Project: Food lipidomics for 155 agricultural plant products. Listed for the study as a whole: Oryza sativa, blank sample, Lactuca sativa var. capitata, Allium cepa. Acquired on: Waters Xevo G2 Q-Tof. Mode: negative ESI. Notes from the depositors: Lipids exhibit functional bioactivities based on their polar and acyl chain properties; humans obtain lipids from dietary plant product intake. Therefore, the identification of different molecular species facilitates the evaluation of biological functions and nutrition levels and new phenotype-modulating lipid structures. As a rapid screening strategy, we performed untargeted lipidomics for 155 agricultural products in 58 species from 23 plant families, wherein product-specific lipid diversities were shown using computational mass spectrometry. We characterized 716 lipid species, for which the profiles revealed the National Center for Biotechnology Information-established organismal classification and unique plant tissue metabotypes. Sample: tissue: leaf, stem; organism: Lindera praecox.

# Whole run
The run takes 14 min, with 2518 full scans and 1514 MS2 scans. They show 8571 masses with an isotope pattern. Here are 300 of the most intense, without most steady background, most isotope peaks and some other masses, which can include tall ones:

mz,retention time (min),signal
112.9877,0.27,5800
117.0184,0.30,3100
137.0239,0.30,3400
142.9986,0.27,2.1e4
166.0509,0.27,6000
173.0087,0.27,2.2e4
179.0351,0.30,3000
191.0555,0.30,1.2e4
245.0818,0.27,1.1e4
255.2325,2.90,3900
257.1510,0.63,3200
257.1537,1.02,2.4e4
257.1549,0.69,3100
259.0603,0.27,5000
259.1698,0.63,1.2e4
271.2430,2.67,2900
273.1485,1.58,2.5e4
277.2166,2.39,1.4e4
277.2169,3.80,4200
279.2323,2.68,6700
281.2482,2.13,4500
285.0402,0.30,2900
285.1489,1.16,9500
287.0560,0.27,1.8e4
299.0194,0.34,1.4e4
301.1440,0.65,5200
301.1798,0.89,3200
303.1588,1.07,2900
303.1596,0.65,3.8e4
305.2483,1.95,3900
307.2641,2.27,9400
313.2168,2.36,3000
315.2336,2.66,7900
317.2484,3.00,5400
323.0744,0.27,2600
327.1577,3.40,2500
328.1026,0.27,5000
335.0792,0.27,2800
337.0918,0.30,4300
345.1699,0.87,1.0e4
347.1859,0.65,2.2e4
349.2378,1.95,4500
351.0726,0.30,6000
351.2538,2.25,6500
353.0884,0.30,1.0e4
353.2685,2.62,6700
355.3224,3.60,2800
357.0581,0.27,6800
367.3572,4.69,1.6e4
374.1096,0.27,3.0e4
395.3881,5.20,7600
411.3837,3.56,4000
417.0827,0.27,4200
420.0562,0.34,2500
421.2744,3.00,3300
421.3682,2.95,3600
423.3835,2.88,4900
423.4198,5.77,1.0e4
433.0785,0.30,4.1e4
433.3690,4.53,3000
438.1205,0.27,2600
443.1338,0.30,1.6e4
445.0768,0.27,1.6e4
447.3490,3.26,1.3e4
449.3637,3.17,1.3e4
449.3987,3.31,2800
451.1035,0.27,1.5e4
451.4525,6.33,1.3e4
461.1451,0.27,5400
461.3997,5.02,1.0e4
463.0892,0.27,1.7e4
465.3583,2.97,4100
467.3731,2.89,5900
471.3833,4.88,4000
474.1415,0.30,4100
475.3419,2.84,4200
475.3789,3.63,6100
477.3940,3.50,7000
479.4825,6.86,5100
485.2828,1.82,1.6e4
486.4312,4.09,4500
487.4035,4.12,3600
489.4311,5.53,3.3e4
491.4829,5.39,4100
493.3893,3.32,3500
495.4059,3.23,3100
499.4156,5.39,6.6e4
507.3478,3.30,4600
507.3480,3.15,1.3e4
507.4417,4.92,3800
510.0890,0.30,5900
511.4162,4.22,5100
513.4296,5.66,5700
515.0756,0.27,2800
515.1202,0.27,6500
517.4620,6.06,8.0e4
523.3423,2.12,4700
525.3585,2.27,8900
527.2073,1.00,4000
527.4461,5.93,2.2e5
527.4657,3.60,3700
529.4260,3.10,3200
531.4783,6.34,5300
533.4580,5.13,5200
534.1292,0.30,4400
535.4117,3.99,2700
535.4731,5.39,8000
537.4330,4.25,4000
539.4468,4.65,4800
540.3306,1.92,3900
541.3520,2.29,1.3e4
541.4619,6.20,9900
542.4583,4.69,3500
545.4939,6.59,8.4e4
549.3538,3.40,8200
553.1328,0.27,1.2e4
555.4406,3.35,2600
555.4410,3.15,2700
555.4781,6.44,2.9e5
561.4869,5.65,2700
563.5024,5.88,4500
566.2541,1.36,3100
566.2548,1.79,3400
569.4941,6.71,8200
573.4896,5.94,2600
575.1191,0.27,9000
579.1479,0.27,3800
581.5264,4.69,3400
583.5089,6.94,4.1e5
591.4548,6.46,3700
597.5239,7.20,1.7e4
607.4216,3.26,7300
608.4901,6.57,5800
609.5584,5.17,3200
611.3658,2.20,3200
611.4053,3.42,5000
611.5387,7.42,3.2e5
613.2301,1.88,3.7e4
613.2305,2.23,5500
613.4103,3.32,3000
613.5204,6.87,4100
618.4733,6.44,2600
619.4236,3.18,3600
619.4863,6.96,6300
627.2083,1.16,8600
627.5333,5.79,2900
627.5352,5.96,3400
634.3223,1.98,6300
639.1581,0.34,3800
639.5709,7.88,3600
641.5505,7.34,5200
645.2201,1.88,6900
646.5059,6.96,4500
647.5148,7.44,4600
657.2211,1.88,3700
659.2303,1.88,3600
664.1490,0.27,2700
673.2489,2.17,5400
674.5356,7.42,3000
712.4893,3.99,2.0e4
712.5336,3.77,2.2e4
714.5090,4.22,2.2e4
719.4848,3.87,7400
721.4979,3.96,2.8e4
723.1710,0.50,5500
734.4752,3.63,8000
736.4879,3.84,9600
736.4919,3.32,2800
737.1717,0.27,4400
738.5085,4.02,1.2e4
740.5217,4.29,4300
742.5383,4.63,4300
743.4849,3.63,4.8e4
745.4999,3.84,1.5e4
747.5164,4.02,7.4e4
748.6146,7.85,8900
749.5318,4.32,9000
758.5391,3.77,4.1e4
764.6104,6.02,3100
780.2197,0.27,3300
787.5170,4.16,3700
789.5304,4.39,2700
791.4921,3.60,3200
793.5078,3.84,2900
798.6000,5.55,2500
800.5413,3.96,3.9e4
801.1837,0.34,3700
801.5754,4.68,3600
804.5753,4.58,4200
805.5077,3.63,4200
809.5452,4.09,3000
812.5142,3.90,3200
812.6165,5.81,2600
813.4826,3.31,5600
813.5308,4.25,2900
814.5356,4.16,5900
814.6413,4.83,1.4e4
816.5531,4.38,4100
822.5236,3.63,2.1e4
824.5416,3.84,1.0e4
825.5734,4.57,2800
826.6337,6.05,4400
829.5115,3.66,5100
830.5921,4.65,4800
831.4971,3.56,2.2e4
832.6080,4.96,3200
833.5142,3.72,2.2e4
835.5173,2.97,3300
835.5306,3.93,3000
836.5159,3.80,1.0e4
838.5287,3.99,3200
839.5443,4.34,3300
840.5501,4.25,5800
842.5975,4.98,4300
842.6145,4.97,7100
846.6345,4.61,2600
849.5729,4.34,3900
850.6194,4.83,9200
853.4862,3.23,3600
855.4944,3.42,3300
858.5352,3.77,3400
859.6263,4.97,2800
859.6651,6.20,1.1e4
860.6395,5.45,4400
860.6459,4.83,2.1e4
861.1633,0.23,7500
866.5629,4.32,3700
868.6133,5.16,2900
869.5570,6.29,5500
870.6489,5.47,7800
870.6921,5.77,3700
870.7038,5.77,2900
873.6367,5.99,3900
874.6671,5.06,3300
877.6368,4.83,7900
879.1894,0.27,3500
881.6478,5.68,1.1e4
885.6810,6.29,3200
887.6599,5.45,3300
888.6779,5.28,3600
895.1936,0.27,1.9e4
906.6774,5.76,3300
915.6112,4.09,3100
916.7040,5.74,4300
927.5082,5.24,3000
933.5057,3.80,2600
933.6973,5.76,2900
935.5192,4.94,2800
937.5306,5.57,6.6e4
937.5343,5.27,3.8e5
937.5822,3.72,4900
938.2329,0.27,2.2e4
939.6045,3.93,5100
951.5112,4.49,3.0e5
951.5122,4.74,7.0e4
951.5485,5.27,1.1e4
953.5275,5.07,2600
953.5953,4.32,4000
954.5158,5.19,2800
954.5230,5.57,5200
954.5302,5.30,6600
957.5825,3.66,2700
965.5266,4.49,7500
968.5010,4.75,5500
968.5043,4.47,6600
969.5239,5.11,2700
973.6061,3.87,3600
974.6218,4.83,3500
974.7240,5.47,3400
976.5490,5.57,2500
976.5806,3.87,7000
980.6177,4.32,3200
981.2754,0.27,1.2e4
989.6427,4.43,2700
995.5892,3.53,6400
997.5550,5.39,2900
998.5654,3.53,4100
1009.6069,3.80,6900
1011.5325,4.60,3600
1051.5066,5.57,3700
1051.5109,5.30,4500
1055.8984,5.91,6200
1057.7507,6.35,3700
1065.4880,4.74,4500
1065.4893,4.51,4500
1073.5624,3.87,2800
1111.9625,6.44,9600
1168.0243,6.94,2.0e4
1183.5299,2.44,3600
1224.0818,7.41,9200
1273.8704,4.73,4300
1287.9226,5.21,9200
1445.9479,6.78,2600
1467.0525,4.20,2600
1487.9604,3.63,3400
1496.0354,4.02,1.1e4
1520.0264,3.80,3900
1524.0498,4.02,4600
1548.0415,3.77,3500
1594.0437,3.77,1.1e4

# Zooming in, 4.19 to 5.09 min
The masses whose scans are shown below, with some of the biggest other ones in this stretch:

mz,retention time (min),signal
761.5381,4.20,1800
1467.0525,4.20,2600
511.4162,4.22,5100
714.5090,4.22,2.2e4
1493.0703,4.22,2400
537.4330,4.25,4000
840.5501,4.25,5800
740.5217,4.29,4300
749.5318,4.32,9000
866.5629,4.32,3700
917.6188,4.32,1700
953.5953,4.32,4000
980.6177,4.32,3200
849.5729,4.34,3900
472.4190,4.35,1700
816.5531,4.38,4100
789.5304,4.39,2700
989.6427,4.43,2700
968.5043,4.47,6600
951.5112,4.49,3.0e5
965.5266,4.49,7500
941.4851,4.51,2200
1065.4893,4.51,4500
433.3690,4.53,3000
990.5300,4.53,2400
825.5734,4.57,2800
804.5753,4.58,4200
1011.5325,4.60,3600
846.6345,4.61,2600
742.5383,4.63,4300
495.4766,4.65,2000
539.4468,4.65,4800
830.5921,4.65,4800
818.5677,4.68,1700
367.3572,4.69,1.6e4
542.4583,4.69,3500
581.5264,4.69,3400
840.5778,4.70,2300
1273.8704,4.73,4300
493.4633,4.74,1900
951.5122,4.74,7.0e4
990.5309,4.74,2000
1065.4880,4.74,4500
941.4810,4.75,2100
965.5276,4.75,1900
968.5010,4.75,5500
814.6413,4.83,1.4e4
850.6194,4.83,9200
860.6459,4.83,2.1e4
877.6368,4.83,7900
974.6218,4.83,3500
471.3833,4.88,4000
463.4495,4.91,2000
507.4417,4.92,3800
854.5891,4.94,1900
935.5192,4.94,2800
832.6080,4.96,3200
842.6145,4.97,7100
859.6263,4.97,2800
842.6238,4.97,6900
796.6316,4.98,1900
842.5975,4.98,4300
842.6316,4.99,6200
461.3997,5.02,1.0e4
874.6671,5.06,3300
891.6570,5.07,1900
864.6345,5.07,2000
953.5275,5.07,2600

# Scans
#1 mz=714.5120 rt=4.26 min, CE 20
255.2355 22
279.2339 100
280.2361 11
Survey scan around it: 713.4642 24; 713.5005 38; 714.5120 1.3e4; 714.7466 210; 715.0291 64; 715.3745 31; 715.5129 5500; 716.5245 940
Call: C39H73NO8P-; most likely C39H74NO8P as [M-H]-. No structure assigned. (p = 1.00). Class: Glycerophospholipids.
Assigned peaks: 255.2355 C16H31O2-; 279.2339 C18H31O2-

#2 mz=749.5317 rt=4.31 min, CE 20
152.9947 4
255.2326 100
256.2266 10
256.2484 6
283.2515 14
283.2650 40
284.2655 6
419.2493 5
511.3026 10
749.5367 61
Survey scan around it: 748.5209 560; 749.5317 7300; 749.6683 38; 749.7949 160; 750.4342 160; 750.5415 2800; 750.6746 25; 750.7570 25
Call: PG 16:0_18:0, C40H79O10P, [M-H]-; phosphatidylglycerol (or its isomer BMP) by its class-specific fragments.
Assigned peaks: 255.2326 C16H31O2-; 283.2650 C18H35O2-; 511.3026 C24H48O9P-; 749.5367 C40H78O10P- (precursor)

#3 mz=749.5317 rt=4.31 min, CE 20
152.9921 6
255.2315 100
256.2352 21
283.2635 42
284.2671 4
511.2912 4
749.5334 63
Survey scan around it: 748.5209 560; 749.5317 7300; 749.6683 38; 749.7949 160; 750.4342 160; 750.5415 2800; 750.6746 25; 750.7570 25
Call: C40H78O10P-; most likely C40H79O10P as [M-H]-. No structure assigned. (p = 1.00). Class: Glycerophospholipids.
Assigned peaks: 255.2315 C16H31O2-; 283.2635 C18H35O2-; 749.5334 C40H78O10P- (precursor)

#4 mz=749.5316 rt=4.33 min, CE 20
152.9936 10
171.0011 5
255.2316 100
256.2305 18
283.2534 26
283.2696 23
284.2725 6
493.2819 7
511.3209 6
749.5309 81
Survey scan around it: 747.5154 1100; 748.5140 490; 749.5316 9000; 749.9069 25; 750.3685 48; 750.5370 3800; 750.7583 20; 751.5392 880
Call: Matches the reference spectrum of PG 34:0: C40H79O10P, ion [M-H]-. Only the total of carbons and double bonds is known.
Assigned peaks: 255.2316 C16H31O2-; 749.5309 C40H78O10P- (precursor)

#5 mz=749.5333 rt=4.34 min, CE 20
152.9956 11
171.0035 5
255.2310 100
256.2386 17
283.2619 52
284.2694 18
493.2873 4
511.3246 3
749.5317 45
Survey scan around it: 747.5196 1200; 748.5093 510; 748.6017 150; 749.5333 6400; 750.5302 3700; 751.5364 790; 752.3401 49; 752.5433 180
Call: Fragments are those of a phosphatidylglycerol (or its isomer BMP). Mass fits PG 16:0_18:0, C40H79O10P, as [M-H]-.
Assigned peaks: 152.9956 C3H6O5P-; 255.2310 C16H31O2-; 283.2619 C18H35O2-; 749.5317 C40H78O10P- (precursor)

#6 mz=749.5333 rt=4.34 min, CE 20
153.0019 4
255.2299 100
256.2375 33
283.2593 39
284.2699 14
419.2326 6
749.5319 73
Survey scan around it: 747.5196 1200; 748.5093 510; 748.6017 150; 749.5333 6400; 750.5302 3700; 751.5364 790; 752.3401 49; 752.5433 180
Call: C40H78O10P-; most likely C40H79O10P as [M-H]-. No structure assigned. (p = 0.98).
Assigned peaks: 255.2299 C16H31O2-; 749.5319 C40H78O10P- (precursor)

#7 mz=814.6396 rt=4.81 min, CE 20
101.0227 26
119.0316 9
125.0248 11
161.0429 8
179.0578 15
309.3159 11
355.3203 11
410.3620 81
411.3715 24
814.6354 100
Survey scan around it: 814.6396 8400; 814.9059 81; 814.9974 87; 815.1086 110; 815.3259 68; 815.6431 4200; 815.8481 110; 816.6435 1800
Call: Tentatively the lipid HexCer 40:1;O4 (C46H89NO10, [M-H]-). (p = 0.63).
Assigned peaks: 101.0227 C4H5O3-; 125.0248 C6H5O3-; 309.3159 C21H41O-; 355.3203 C22H43O3-; 410.3620 C25H48NO3-; 814.6354 C46H88NO10- (precursor)

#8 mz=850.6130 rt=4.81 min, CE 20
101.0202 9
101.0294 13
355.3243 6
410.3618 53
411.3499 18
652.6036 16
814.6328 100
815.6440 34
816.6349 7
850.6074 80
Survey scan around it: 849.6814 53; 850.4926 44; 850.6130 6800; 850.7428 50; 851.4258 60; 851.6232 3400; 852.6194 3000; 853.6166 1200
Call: Elutes with scan 7, and together they fit one molecule, C46H89NO10, as [M-H]- there and [M+Cl]- here. Lipid HexCer 40:1;O4 (C46H89NO10, [M+Cl]-); chains and positions are not fixed. (p = 0.93).
Assigned peaks: 410.3618 C25H48NO3-; 652.6036 C44H78NO2-; 814.6328 C46H88NO10- (loss of HCl); 850.6074 C46H89ClNO10- (precursor)

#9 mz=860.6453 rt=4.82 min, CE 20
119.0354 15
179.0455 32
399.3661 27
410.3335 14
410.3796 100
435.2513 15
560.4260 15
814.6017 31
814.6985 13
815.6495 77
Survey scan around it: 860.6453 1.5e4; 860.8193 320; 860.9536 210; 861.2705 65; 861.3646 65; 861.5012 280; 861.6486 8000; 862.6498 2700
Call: Elutes with scan 8, and the two masses fit one molecule, C46H89NO10, as [M+Cl]- there and [M+HCOO]- here. The ion is then C47H90NO12-.
Assigned peaks: 119.0354 C4H7O4-; 399.3661 C28H47O-; 410.3796 C29H48N-; 435.2513 C28H35O4-; 814.6017 C45H84NO11- (loss of C2H6O)

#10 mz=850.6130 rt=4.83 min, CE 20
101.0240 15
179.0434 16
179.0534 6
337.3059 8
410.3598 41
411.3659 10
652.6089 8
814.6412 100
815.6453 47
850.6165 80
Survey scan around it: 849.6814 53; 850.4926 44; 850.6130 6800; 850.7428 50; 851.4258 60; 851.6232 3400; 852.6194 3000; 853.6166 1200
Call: Elutes with scan 7, and together they fit one molecule, C46H89NO10, as [M-H]- there and [M+Cl]- here. Lipid HexCer 40:1;O4 (C46H89NO10, [M+Cl]-); chains and positions are not fixed. (p = 0.93).
Assigned peaks: 101.0240 C4H5O3-; 814.6412 C46H88NO10- (loss of HCl); 850.6165 C46H89ClNO10- (precursor)

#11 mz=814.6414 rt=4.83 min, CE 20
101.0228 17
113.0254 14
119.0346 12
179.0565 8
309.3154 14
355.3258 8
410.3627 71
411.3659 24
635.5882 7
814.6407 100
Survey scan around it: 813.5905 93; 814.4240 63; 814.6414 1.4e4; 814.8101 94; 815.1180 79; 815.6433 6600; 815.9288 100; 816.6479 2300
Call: Elutes with scan 8, and together they fit one molecule, C46H89NO10, as [M+Cl]- there and [M-H]- here. Tentatively the lipid HexCer 40:1;O4 (C46H89NO10, [M-H]-). (p = 0.64).
Assigned peaks: 101.0228 C4H5O3-; 113.0254 C5H5O3-; 119.0346 C4H7O4-; 179.0565 C6H11O6-; 309.3154 C21H41O-; 410.3627 C25H48NO3-; 814.6407 C46H88NO10- (precursor)

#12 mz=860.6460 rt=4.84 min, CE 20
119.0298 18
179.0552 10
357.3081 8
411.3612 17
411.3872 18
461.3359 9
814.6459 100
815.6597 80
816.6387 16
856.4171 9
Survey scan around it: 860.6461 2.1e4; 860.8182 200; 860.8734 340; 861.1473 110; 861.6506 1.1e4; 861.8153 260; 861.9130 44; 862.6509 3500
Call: Elutes with scan 8, and the two masses fit one molecule, C46H89NO10, as [M+Cl]- there and [M+HCOO]- here. The ion is then C47H90NO12-.
Assigned peaks: 179.0552 C6H11O6-; 411.3612 C29H47O-; 814.6459 C46H88NO10- (loss of CH2O2)

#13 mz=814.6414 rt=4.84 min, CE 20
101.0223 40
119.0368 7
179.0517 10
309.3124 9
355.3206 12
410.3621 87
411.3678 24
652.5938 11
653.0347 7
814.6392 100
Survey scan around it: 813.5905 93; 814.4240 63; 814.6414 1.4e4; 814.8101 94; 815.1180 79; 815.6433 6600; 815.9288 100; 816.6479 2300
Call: Comes out with scan 8, and the two masses fit one molecule, C46H89NO10, as [M+Cl]- there and [M-H]- here. Tentatively the lipid HexCer 40:1;O4 (C46H89NO10, [M-H]-). (p = 0.64).
Assigned peaks: 179.0517 C13H7O-; 309.3124 C21H41O-; 355.3206 C22H43O3-; 410.3621 C25H48NO3-; 652.5938 C40H78NO5-; 814.6392 C46H88NO10- (precursor)

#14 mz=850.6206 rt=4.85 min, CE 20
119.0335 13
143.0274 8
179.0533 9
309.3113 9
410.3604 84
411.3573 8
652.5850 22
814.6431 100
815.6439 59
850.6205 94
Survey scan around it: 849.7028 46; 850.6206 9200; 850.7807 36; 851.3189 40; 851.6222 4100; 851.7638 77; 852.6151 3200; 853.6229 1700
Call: Elutes with scan 7, and the two masses fit one molecule, C46H89NO10, as [M-H]- there and [M+Cl]- here. Lipid HexCer 40:1;O4 (C46H89NO10, [M+Cl]-); chains and positions are not fixed. (p = 0.95).
Assigned peaks: 119.0335 C4H7O4-; 143.0274 C7H8ClO-; 410.3604 C25H48NO3-; 814.6431 C46H88NO10- (loss of HCl); 850.6205 C46H89ClNO10- (precursor)

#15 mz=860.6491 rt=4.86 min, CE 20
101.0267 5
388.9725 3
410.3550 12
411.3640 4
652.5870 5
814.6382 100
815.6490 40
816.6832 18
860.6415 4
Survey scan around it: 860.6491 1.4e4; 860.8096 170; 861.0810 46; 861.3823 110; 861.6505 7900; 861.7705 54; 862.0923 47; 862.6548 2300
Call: Appears at about the same time as scan 8, and together they fit one molecule, C46H89NO10, as [M+Cl]- there and [M+HCOO]- here. Tentative: HexCer 40:1;O4 (C46H89NO10, [M+HCOO]-). Sum composition; the individual chains are not resolved. Class: hexosylceramide.
Assigned peaks: 411.3640 C29H47O-; 814.6382 C46H88NO10- (loss of CH2O2); 860.6415 C47H90NO12- (precursor)

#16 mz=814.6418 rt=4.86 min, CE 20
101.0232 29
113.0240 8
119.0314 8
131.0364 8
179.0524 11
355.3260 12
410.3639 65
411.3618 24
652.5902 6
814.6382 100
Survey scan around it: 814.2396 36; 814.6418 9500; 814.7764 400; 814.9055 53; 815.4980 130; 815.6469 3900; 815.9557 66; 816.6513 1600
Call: Comes out with scan 8, and the two masses fit one molecule, C46H89NO10, as [M+Cl]- there and [M-H]- here. Tentatively the lipid HexCer 40:1;O4 (C46H89NO10, [M-H]-). (p = 0.63).
Assigned peaks: 101.0232 C4H5O3-; 113.0240 C5H5O3-; 131.0364 C5H7O4-; 410.3639 C25H48NO3-; 411.3618 C29H47O-; 652.5902 C40H78NO5-; 814.6382 C46H88NO10- (precursor)

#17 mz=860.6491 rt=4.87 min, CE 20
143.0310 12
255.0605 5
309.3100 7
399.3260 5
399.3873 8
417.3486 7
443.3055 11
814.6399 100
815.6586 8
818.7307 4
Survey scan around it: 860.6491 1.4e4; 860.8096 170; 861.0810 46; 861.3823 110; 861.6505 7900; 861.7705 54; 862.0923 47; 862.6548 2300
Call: Appears at about the same time as scan 8, and together they fit one molecule, C46H89NO10, as [M+Cl]- there and [M+HCOO]- here. That would make the ion C47H90NO12-.
Assigned peaks: 399.3260 C27H43O2-; 417.3486 C31H45-; 814.6399 C46H88NO10- (loss of CH2O2)

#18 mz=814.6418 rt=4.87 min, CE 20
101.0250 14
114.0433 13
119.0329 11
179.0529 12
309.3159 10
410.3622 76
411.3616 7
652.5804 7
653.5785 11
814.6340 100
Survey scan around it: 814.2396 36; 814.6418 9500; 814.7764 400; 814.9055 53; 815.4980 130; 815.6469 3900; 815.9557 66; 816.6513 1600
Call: Comes out with scan 8, and together they fit one molecule, C46H89NO10, as [M+Cl]- there and [M-H]- here. So this ion is probably C46H88NO10-.
Assigned peaks: 101.0250 C4H5O3-; 119.0329 C4H7O4-; 309.3159 C21H41O-; 410.3622 C25H48NO3-; 411.3616 C29H47O-; 653.5785 C40H77O6-; 814.6340 C46H88NO10- (precursor)

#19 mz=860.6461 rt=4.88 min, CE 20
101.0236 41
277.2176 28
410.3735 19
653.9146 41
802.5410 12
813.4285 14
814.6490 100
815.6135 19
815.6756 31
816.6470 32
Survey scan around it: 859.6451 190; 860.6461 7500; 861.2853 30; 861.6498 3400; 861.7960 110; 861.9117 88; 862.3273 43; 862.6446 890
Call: Appears at about the same time as scan 8, and the two masses fit one molecule, C46H89NO10, as [M+Cl]- there and [M+HCOO]- here. So this ion is probably C47H90NO12-.

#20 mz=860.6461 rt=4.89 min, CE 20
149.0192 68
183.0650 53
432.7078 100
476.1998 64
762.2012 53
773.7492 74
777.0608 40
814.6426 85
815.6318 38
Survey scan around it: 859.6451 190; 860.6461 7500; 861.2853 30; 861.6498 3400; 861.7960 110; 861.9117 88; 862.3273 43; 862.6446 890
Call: Elutes with scan 8, and together they fit one molecule, C46H89NO10, as [M+Cl]- there and [M+HCOO]- here. That would make the ion C47H90NO12-.

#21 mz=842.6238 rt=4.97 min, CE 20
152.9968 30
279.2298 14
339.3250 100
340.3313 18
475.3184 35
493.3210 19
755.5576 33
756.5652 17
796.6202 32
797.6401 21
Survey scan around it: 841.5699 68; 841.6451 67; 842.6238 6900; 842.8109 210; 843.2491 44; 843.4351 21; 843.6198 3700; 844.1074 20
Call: The ion is C47H88NO11-. A better scan would help confirm this. (p = 0.92).
Assigned peaks: 279.2298 C18H31O2-; 339.3250 C22H43O2-; 756.5652 C42H78NO10- (loss of C5H10O); 796.6202 C46H86NO9- (loss of CH2O2)

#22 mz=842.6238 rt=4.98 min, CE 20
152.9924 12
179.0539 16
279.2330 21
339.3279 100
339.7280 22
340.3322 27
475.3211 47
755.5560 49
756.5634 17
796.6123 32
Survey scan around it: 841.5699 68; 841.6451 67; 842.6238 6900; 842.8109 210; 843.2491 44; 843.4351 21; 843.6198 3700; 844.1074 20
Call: The ion is C47H88NO11-. A better scan would help confirm this. (p = 0.91).
Assigned peaks: 179.0539 C6H11O6-; 279.2330 C18H31O2-; 339.3279 C22H43O2-; 756.5634 C42H78NO10- (loss of C5H10O)

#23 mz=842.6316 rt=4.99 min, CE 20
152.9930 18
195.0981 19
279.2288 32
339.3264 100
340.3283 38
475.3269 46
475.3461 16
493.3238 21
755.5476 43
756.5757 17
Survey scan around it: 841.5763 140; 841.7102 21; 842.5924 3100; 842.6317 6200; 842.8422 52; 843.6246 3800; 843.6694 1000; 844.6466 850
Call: Probably HexCer 39:2;O3, C45H85NO9, as [M+CH3COO]-. A better scan would help confirm this. (p = 0.79).
Assigned peaks: 339.3264 C22H43O2-; 475.3269 C25H47O8-; 756.5757 C46H78NO7-

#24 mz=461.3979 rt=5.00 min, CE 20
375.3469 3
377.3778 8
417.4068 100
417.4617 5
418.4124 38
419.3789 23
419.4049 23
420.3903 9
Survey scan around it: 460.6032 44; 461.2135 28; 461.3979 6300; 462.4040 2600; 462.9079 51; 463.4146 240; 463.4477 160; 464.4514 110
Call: C30H53O3-; most likely C30H54O3 as [M-H]-. No structure assigned. A better scan would help confirm this. (p = 0.91).
Candidates for C30H54O3 [M-H]-, with the chance of each: CCCCCCCCCCCCCCCCCCCCCCCCCc1cc(O)cc(=O)o1 (in silico): 17%; something else: 83%
Assigned peaks: 377.3778 C26H49O- (loss of C4H4O2); 417.4068 C29H53O- (loss of CO2)

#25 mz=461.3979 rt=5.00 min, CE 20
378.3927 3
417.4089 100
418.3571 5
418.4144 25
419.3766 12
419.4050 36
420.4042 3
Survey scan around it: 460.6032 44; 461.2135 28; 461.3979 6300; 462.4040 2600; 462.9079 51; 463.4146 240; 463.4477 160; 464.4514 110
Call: C30H53O3-; most likely C30H54O3 as [M-H]-. No structure assigned. A better scan would help confirm this. (p = 0.91).
Candidates for C30H54O3 [M-H]-, with the chance of each: CCCCCCCCCCCCCCCCCCCCCCCCCc1cc(O)cc(=O)o1 (in silico): 17%; something else: 83%
Assigned peaks: 417.4089 C29H53O- (loss of CO2)

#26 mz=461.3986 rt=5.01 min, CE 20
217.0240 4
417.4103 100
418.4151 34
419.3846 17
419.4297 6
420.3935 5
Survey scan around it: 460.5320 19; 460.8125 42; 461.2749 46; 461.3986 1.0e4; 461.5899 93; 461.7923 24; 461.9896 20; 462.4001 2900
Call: C30H53O3-; most likely C30H54O3 as [M-H]-. No structure assigned. (p = 0.99).
Candidates for C30H54O3 [M-H]-, with the chance of each: CCCCCCCCCCCCCCCCCCCCCCCCCc1cc(O)cc(=O)o1 (in silico): 14%; something else: 86%
Assigned peaks: 417.4103 C29H53O- (loss of CO2); 419.3846 C28H51O2- (loss of C2H2O)

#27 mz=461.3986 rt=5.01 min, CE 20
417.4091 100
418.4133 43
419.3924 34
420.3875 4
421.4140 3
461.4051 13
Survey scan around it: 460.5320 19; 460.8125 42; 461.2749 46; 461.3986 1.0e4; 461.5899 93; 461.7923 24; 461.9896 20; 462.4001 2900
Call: C30H53O3-; most likely C30H54O3 as [M-H]-. No structure assigned. (p = 0.99).
Candidates for C30H54O3 [M-H]-, with the chance of each: CCCCCCCCCCCCCCCCCCCCCCCCCc1cc(O)cc(=O)o1 (in silico): 14%; something else: 86%
Assigned peaks: 417.4091 C29H53O- (loss of CO2); 419.3924 C28H51O2- (loss of C2H2O)

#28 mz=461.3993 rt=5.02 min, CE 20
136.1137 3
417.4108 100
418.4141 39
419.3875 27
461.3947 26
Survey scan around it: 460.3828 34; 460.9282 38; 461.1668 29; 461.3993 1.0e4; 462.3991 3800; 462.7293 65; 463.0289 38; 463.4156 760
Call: C30H53O3-; most likely C30H54O3 as [M-H]-. No structure assigned. (p = 0.99).
Candidates for C30H54O3 [M-H]-, with the chance of each: CCCCCCCCCCCCCCCCCCCCCCCCCc1cc(O)cc(=O)o1 (in silico): 14%; something else: 86%
Assigned peaks: 417.4108 C29H53O- (loss of CO2); 419.3875 C28H51O2- (loss of C2H2O); 461.3947 C30H53O3- (precursor)

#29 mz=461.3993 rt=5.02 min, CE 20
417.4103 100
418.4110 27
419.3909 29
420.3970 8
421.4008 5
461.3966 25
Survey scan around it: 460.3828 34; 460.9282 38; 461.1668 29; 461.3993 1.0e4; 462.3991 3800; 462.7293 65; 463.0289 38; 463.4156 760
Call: C30H53O3-; most likely C30H54O3 as [M-H]-. No structure assigned. (p = 0.99).
Candidates for C30H54O3 [M-H]-, with the chance of each: CCCCCCCCCCCCCCCCCCCCCCCCCc1cc(O)cc(=O)o1 (in silico): 14%; something else: 86%
Assigned peaks: 417.4103 C29H53O- (loss of CO2); 419.3909 C28H51O2- (loss of C2H2O); 461.3966 C30H53O3- (precursor)

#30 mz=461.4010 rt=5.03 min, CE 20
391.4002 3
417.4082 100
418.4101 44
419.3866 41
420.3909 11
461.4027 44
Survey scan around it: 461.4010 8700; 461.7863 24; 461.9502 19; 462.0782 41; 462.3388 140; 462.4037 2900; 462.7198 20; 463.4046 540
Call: C30H53O3-; most likely C30H54O3 as [M-H]-. No structure assigned. (p = 0.99).
Candidates for C30H54O3 [M-H]-, with the chance of each: CCCCCCCCCCCCCCCCCCCCCCCCCc1cc(O)cc(=O)o1 (in silico): 14%; something else: 86%
Assigned peaks: 417.4082 C29H53O- (loss of CO2); 419.3866 C28H51O2- (loss of C2H2O); 461.4027 C30H53O3- (precursor)

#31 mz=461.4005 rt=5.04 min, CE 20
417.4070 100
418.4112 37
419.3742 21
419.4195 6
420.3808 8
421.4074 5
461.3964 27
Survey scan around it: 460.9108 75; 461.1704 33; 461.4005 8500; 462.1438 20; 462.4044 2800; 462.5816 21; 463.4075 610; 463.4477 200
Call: C30H53O3-; most likely C30H54O3 as [M-H]-. No structure assigned. (p = 0.93).
Candidates for C30H54O3 [M-H]-, with the chance of each: CCCCCCCCCCCCCCCCCCCCCCCCCc1cc(O)cc(=O)o1 (in silico): 19%; something else: 81%
Assigned peaks: 417.4070 C29H53O- (loss of CO2); 461.3964 C30H53O3- (precursor)

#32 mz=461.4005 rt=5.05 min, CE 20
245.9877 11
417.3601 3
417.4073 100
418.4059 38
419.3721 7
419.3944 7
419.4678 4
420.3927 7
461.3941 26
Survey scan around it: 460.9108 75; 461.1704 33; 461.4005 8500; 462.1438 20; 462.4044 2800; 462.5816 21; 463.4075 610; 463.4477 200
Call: C30H53O3-; most likely C30H54O3 as [M-H]-. No structure assigned. (p = 0.94).
Candidates for C30H54O3 [M-H]-, with the chance of each: CCCCCCCCCCCCCCCCCCCCCCCCCc1cc(O)cc(=O)o1 (in silico): 19%; something else: 81%
Assigned peaks: 417.4073 C29H53O- (loss of CO2); 461.3941 C30H53O3- (precursor)

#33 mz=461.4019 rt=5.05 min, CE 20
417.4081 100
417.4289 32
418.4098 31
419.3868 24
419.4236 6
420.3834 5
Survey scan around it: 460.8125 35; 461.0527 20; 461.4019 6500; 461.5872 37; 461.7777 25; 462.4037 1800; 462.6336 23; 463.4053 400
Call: C30H53O3-; most likely C30H54O3 as [M-H]-. No structure assigned. A better scan would help confirm this. (p = 0.91).
Candidates for C30H54O3 [M-H]-, with the chance of each: CCCCCCCCCCCCCCCCCCCCCCCCCc1cc(O)cc(=O)o1 (in silico): 17%; something else: 83%
Assigned peaks: 417.4081 C29H53O- (loss of CO2); 419.3868 C28H51O2- (loss of C2H2O)

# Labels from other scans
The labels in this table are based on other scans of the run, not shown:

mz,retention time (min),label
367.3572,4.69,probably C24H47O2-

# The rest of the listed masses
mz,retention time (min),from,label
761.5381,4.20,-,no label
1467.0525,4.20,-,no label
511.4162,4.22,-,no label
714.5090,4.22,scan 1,probably C39H74NO8P [M-H]-
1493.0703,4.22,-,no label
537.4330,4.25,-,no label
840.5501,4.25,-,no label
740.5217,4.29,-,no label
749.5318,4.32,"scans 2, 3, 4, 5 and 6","PG 16:0_18:0 or its isomer BMP, C40H79O10P [M-H]-"
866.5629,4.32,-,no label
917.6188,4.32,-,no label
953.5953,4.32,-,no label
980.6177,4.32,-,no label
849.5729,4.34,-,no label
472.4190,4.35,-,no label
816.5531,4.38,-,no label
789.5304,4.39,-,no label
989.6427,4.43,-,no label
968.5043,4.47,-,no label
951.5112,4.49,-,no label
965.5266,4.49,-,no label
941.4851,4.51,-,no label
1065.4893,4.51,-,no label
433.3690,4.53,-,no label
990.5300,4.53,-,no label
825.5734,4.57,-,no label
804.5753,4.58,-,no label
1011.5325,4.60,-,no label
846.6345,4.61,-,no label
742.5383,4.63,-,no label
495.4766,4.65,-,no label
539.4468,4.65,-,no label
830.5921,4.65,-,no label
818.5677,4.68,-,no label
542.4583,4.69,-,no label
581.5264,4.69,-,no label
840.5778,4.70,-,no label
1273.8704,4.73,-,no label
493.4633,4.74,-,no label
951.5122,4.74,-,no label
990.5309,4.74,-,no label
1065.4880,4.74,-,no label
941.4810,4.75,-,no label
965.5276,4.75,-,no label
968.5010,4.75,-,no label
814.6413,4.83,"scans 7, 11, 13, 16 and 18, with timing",probably [M-H]- of the molecule that gives 850.6194 (HexCer 40:1;O4)
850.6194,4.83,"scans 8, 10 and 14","HexCer 40:1;O4, C46H89NO10 [M+Cl]-"
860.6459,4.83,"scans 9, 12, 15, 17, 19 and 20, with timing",probably [M+HCOO]- of the molecule that gives 850.6194 (HexCer 40:1;O4)
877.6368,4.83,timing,probably [M+NO3]- of the molecule that gives 850.6194 (HexCer 40:1;O4)
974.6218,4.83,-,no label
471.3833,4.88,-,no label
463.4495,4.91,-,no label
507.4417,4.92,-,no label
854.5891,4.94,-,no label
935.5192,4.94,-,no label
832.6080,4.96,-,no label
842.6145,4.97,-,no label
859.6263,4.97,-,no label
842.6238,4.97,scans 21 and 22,probably C47H88NO11-
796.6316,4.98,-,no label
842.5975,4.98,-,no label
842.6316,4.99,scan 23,"likely HexCer 39:2;O3, C45H85NO9 [M+CH3COO]-"
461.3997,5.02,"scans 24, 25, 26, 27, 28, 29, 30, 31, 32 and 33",probably C30H54O3 [M-H]-
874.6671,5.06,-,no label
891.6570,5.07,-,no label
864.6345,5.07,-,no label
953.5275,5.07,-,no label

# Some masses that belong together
- At 4.83 min, 4 masses probably come from one molecule, HexCer 40:1;O4 (C46H89NO10): 850.6194 [M+Cl]-, 814.6413 [M-H]-, 860.6459 [M+HCOO]- and 877.6368 [M+NO3]-.